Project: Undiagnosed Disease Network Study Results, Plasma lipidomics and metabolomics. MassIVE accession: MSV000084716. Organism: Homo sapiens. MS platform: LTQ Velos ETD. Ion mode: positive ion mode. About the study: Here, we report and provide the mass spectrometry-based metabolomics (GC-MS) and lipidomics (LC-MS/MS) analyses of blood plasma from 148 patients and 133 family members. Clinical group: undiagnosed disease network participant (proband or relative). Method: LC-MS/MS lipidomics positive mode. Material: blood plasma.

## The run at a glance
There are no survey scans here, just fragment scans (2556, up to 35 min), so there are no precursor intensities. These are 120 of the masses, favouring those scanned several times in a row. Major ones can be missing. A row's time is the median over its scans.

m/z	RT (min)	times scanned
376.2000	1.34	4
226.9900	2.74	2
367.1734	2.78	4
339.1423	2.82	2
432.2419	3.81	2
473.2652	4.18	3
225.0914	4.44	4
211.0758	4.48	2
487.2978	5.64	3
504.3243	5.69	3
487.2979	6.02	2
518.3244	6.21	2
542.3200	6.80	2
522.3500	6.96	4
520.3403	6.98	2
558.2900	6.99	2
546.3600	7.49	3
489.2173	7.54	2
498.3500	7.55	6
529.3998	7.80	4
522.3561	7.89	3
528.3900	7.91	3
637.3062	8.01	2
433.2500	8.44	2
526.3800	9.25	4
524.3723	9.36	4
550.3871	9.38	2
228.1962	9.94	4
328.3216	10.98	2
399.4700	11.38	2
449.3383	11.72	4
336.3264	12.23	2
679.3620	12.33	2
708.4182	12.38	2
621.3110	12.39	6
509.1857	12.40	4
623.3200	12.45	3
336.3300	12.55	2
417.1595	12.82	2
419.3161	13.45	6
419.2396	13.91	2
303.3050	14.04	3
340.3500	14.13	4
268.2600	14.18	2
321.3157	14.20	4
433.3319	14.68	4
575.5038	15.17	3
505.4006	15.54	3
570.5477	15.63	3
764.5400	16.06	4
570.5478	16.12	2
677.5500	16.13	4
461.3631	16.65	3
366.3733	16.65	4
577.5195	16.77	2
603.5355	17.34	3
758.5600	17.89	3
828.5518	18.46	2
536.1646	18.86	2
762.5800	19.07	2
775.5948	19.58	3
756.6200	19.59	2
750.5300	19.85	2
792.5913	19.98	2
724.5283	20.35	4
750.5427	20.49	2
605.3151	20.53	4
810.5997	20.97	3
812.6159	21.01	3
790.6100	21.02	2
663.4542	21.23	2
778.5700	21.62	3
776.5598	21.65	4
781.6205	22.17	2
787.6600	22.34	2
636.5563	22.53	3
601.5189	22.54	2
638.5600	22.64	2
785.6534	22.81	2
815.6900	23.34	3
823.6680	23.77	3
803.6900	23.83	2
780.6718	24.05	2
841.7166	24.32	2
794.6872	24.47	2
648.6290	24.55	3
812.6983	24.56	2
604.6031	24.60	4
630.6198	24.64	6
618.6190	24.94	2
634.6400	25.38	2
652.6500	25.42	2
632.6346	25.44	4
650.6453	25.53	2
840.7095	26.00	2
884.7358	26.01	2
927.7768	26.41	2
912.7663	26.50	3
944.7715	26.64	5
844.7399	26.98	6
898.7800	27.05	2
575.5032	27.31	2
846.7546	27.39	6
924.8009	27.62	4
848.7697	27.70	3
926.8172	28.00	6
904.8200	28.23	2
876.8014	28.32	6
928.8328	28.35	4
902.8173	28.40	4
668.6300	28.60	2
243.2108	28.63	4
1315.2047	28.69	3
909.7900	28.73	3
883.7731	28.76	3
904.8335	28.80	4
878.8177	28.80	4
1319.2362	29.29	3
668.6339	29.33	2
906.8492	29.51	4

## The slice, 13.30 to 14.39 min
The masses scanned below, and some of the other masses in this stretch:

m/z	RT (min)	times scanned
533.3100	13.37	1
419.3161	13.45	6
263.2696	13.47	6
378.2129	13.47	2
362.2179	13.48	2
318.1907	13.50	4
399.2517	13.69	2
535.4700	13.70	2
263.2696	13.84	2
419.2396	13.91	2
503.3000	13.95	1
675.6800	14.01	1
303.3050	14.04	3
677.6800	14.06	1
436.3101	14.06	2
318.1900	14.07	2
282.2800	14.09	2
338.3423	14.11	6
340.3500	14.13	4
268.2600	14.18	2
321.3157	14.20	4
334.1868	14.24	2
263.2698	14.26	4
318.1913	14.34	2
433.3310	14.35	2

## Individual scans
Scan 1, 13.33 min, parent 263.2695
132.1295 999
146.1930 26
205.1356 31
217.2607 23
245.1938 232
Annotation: Best ion formula, uncertain: C14H35N2O2+. This scan alone may not settle the call. Some main peaks are unassigned, so the spectrum may be mixed.

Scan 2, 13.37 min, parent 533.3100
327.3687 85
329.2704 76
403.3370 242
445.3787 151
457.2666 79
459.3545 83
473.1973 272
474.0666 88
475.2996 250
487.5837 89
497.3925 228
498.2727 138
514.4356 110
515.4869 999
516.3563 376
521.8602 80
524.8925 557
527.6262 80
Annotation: Best ion formula, uncertain: C28H46NaO8+. This scan alone may not settle the call.

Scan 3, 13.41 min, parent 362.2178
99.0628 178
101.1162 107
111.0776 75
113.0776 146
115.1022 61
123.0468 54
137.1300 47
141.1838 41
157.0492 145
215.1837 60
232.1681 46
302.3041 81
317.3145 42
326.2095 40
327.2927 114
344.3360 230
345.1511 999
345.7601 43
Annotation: The ion is C17H32NO7+. This scan alone may not settle the call.

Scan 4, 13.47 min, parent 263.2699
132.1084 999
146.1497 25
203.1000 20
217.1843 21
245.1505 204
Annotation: Best ion formula, uncertain: C14H35N2O2+. This scan alone may not settle the call. Some main peaks are unassigned, so the spectrum may be mixed.

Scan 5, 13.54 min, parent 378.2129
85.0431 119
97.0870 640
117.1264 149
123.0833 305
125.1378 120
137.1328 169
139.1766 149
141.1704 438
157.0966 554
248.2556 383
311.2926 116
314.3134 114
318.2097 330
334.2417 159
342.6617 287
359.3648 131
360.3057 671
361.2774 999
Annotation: Best ion formula, uncertain: C17H32NO8+. This scan alone may not settle the call.

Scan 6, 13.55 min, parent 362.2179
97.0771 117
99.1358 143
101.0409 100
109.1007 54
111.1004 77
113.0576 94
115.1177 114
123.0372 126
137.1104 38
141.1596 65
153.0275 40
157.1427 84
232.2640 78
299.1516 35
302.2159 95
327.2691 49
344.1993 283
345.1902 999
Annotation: C17H32NO7+; most likely C17H28O7 as [M+NH4]+. No structure assigned. This scan alone may not settle the call.
Assigned peaks: 109.1007 C8H13+; 345.1902 C17H29O7+ (NH3 lost)

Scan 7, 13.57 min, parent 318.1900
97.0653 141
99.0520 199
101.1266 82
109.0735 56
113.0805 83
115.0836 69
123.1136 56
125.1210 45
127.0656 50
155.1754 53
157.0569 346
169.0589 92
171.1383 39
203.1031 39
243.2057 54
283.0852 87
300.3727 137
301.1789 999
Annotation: The ion is C15H28NO6+. This scan alone may not settle the call.

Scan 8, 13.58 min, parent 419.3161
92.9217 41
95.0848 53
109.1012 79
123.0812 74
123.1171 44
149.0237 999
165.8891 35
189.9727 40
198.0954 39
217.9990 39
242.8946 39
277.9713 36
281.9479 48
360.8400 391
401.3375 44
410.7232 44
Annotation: C26H43O4+; most likely C26H42O4 as [M+H]+. No structure assigned.
Assigned peaks: 95.0848 C7H11+; 109.1012 C8H13+; 123.0812 C8H11O+; 123.1171 C9H15+; 149.0237 C8H5O3+

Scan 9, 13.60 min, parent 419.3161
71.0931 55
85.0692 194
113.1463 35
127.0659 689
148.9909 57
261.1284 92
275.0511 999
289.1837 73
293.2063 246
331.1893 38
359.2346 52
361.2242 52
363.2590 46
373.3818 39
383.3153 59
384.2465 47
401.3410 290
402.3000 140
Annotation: Best ion formula, uncertain: C26H43O4+. This scan alone may not settle the call. Some main peaks are unassigned, so the spectrum may be mixed.

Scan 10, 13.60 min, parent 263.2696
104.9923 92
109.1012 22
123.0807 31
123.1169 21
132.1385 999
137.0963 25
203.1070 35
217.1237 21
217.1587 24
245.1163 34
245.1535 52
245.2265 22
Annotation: Best ion formula, uncertain: C14H35N2O2+.
Assigned peaks: 132.1385 C7H18NO+

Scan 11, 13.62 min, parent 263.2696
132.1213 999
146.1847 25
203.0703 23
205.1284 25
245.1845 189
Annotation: Best ion formula, uncertain: C14H35N2O2+. This scan alone may not settle the call. Some main peaks are unassigned, so the spectrum may be mixed.

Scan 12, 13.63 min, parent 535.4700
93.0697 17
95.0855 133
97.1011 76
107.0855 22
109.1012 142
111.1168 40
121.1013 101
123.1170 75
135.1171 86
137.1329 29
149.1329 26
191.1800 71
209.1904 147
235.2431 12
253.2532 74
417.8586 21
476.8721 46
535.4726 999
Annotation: Best ion formula, uncertain: C34H63O4+.
Assigned peaks: 93.0697 C7H9+; 95.0855 C7H11+; 97.1011 C7H13+; 107.0855 C8H11+; 109.1012 C8H13+; 111.1168 C8H15+; 121.1013 C9H13+; 123.1170 C9H15+; 135.1171 C10H15+; 137.1329 C10H17+; 149.1329 C11H17+; 191.1800 C14H23+; 209.1904 C14H25O+; 235.2431 C17H31+; 253.2532 C17H33O+; 535.4726 C34H63O4+ precursor

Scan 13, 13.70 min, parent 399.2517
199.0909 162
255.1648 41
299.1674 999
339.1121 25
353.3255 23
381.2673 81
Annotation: Best ion formula, uncertain: C18H40O7P+. This scan alone may not settle the call. Some main peaks are unassigned, so the spectrum may be mixed.

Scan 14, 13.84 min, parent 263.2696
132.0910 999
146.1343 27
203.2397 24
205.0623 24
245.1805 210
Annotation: Best ion formula, uncertain: C14H35N2O2+. This scan alone may not settle the call. Some main peaks are unassigned, so the spectrum may be mixed.

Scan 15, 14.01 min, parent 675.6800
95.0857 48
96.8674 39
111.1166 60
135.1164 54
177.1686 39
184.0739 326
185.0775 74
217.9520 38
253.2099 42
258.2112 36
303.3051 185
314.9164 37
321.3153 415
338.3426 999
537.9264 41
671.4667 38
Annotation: Possibly a dimer of the ion at 338.3426. Low-mass fragments fit 135.1164 C10H15+, 111.1166 C8H15+. No confident formula. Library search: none.

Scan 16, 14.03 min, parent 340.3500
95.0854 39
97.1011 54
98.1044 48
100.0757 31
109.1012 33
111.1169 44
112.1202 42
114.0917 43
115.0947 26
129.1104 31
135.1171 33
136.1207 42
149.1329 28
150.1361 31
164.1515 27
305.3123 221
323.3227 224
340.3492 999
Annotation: Mass differences fit NH3 to 323.3227, H2O + NH3 to 305.3123. Low-mass fragments fit 135.1171 C10H15+, 111.1169 C8H15+, 109.1012 C8H13+, 97.1011 C7H13+, 95.0854 C7H11+. No confident formula. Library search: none.

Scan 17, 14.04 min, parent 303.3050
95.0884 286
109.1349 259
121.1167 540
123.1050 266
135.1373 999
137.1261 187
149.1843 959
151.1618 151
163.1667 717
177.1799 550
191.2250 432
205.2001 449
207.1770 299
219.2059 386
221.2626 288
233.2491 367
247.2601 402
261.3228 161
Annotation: The ion is C22H39+. This scan alone may not settle the call.

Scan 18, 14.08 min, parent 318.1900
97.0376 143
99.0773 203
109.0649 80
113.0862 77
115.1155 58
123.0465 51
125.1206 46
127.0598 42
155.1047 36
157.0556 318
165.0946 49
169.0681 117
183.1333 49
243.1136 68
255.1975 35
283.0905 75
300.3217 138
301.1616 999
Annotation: The ion is C15H28NO6+. This scan alone may not settle the call.

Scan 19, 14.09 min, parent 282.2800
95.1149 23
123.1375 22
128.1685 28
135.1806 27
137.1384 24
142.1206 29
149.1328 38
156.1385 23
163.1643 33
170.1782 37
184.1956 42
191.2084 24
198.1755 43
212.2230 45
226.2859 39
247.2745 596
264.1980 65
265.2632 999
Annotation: The ion is C18H36NO+. This scan alone may not settle the call. Some main peaks are unassigned, so the spectrum may be mixed.

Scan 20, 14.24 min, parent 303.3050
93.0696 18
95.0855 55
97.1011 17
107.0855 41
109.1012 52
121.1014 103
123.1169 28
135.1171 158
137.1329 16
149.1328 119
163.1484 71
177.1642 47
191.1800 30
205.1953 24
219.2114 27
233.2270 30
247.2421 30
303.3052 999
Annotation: The ion is C22H39+. May be an in-source fragment.
Assigned peaks: 93.0696 C7H9+; 95.0855 C7H11+; 97.1011 C7H13+; 107.0855 C8H11+; 109.1012 C8H13+; 121.1014 C9H13+; 123.1169 C9H15+; 135.1171 C10H15+; 137.1329 C10H17+; 149.1328 C11H17+; 163.1484 C12H19+; 177.1642 C13H21+; 191.1800 C14H23+; 205.1953 C15H25+ (C7H14 lost); 219.2114 C16H27+ (C6H12 lost); 233.2270 C17H29+ (C5H10 lost); 247.2421 C18H31+ (C4H8 lost); 303.3052 C22H39+ precursor

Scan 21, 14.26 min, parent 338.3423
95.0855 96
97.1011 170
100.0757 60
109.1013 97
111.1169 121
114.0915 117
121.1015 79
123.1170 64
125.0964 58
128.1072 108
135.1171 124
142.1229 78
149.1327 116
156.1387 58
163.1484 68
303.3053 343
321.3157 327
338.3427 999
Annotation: FA 22:1 amide, C22H43NO, [M+H]+ (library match). (fatty acid amide).
Assigned peaks: 97.1011 C7H13+; 109.1013 C8H13+; 111.1169 C8H15+; 114.0915 C6H12NO+; 121.1015 C9H13+; 123.1170 C9H15+; 128.1072 C7H14NO+; 135.1171 C10H15+; 142.1229 C8H16NO+; 149.1327 C11H17+; 156.1387 C9H18NO+; 163.1484 C12H19+; 303.3053 C22H39+ (H2O + NH3 lost); 321.3157 C22H41O+ (NH3 lost); 338.3427 C22H44NO+ precursor

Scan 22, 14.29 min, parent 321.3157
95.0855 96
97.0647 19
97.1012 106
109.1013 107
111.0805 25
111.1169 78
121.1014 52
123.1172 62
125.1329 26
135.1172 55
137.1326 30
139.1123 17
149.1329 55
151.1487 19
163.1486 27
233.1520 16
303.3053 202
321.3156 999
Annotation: Level 3: related to the [M+H-H2O]+ ion of Lactobacillic acid, CCCCCCC1CC1CCCCCCCCCC(=O)O, with +C3H6 (+42.0470 Da). Ion formula C22H41O+. Treat the relationship as a lead only.
Assigned peaks: 95.0855 C7H11+; 97.0647 C6H9O+; 97.1012 C7H13+; 109.1013 C8H13+; 111.0805 C7H11O+; 111.1169 C8H15+; 121.1014 C9H13+; 123.1172 C9H15+; 125.1329 C9H17+; 135.1172 C10H15+; 137.1326 C10H17+; 139.1123 C9H15O+; 149.1329 C11H17+; 151.1487 C11H19+; 163.1486 C12H19+; 303.3053 C22H39+ (H2O lost); 321.3156 C22H41O+ precursor

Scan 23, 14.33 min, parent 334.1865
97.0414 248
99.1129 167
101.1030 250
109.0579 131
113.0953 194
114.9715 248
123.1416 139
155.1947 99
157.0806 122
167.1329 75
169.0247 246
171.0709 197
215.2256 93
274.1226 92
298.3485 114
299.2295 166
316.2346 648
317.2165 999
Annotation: No confident formula. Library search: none.

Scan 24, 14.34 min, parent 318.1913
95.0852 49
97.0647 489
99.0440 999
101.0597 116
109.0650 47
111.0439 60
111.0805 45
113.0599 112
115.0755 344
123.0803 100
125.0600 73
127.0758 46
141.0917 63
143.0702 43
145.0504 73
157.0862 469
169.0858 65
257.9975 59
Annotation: The ion is C15H28NO6+.
Assigned peaks: 95.0852 C7H11+; 97.0647 C6H9O+; 99.0440 C5H7O2+; 101.0597 C5H9O2+; 109.0650 C7H9O+; 111.0439 C6H7O2+; 111.0805 C7H11O+; 113.0599 C6H9O2+; 115.0755 C6H11O2+; 123.0803 C8H11O+; 125.0600 C7H9O2+; 127.0758 C7H11O2+; 141.0917 C8H13O2+; 143.0702 C7H11O3+; 145.0504 C6H9O4+; 157.0862 C8H13O3+; 169.0858 C9H13O3+

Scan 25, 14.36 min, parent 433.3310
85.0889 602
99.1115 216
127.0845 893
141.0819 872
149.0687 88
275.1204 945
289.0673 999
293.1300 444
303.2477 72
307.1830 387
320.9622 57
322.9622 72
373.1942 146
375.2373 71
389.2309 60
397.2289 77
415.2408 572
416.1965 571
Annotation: Best ion formula, uncertain: C27H45O4+. This scan alone may not settle the call. Some main peaks are unassigned, so the spectrum may be mixed.

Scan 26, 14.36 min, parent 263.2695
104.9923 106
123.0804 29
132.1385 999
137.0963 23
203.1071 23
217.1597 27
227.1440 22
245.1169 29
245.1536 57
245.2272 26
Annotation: Best ion formula, uncertain: C14H35N2O2+.
Assigned peaks: 132.1385 C7H18NO+

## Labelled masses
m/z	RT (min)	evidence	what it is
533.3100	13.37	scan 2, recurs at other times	tentatively C28H46NaO8+ (perhaps background, or a peak's tail)
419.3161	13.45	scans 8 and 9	probably C26H42O4 [M+H]+
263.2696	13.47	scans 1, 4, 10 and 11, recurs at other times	tentatively C14H35N2O2+ (the spectrum may be mixed) (perhaps background, or a peak's tail)
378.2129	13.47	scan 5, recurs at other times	tentatively C17H32NO8+ (perhaps background, or a peak's tail)
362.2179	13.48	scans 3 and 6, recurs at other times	probably C17H28O7 [M+NH4]+ (perhaps background, or a peak's tail)
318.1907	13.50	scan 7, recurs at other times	probably C15H28NO6+ (perhaps background, or a peak's tail)
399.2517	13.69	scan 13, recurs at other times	tentatively C18H40O7P+ (the spectrum may be mixed) (perhaps background, or a peak's tail)
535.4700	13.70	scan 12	tentatively C34H63O4+
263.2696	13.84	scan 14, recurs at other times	tentatively C14H35N2O2+ (the spectrum may be mixed) (perhaps background, or a peak's tail)
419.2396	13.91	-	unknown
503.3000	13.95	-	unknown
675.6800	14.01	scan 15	unknown
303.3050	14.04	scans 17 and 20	probably C22H39+
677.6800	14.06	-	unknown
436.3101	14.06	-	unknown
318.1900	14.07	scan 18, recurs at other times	probably C15H28NO6+ (perhaps background, or a peak's tail)
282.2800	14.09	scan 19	probably C18H36NO+ (the spectrum may be mixed)
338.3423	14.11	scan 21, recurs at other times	putatively FA 22:1 amide, C22H43NO [M+H]+, usually a lab contaminant (perhaps background, or a peak's tail)
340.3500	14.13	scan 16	unknown
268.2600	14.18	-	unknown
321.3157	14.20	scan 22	C22H41O+
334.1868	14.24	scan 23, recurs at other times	unknown (perhaps background, or a peak's tail)
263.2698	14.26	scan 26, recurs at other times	tentatively C14H35N2O2+ (perhaps background, or a peak's tail)
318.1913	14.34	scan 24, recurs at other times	C15H28NO6+ (perhaps background, or a peak's tail)
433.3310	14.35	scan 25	tentatively C27H45O4+ (the spectrum may be mixed)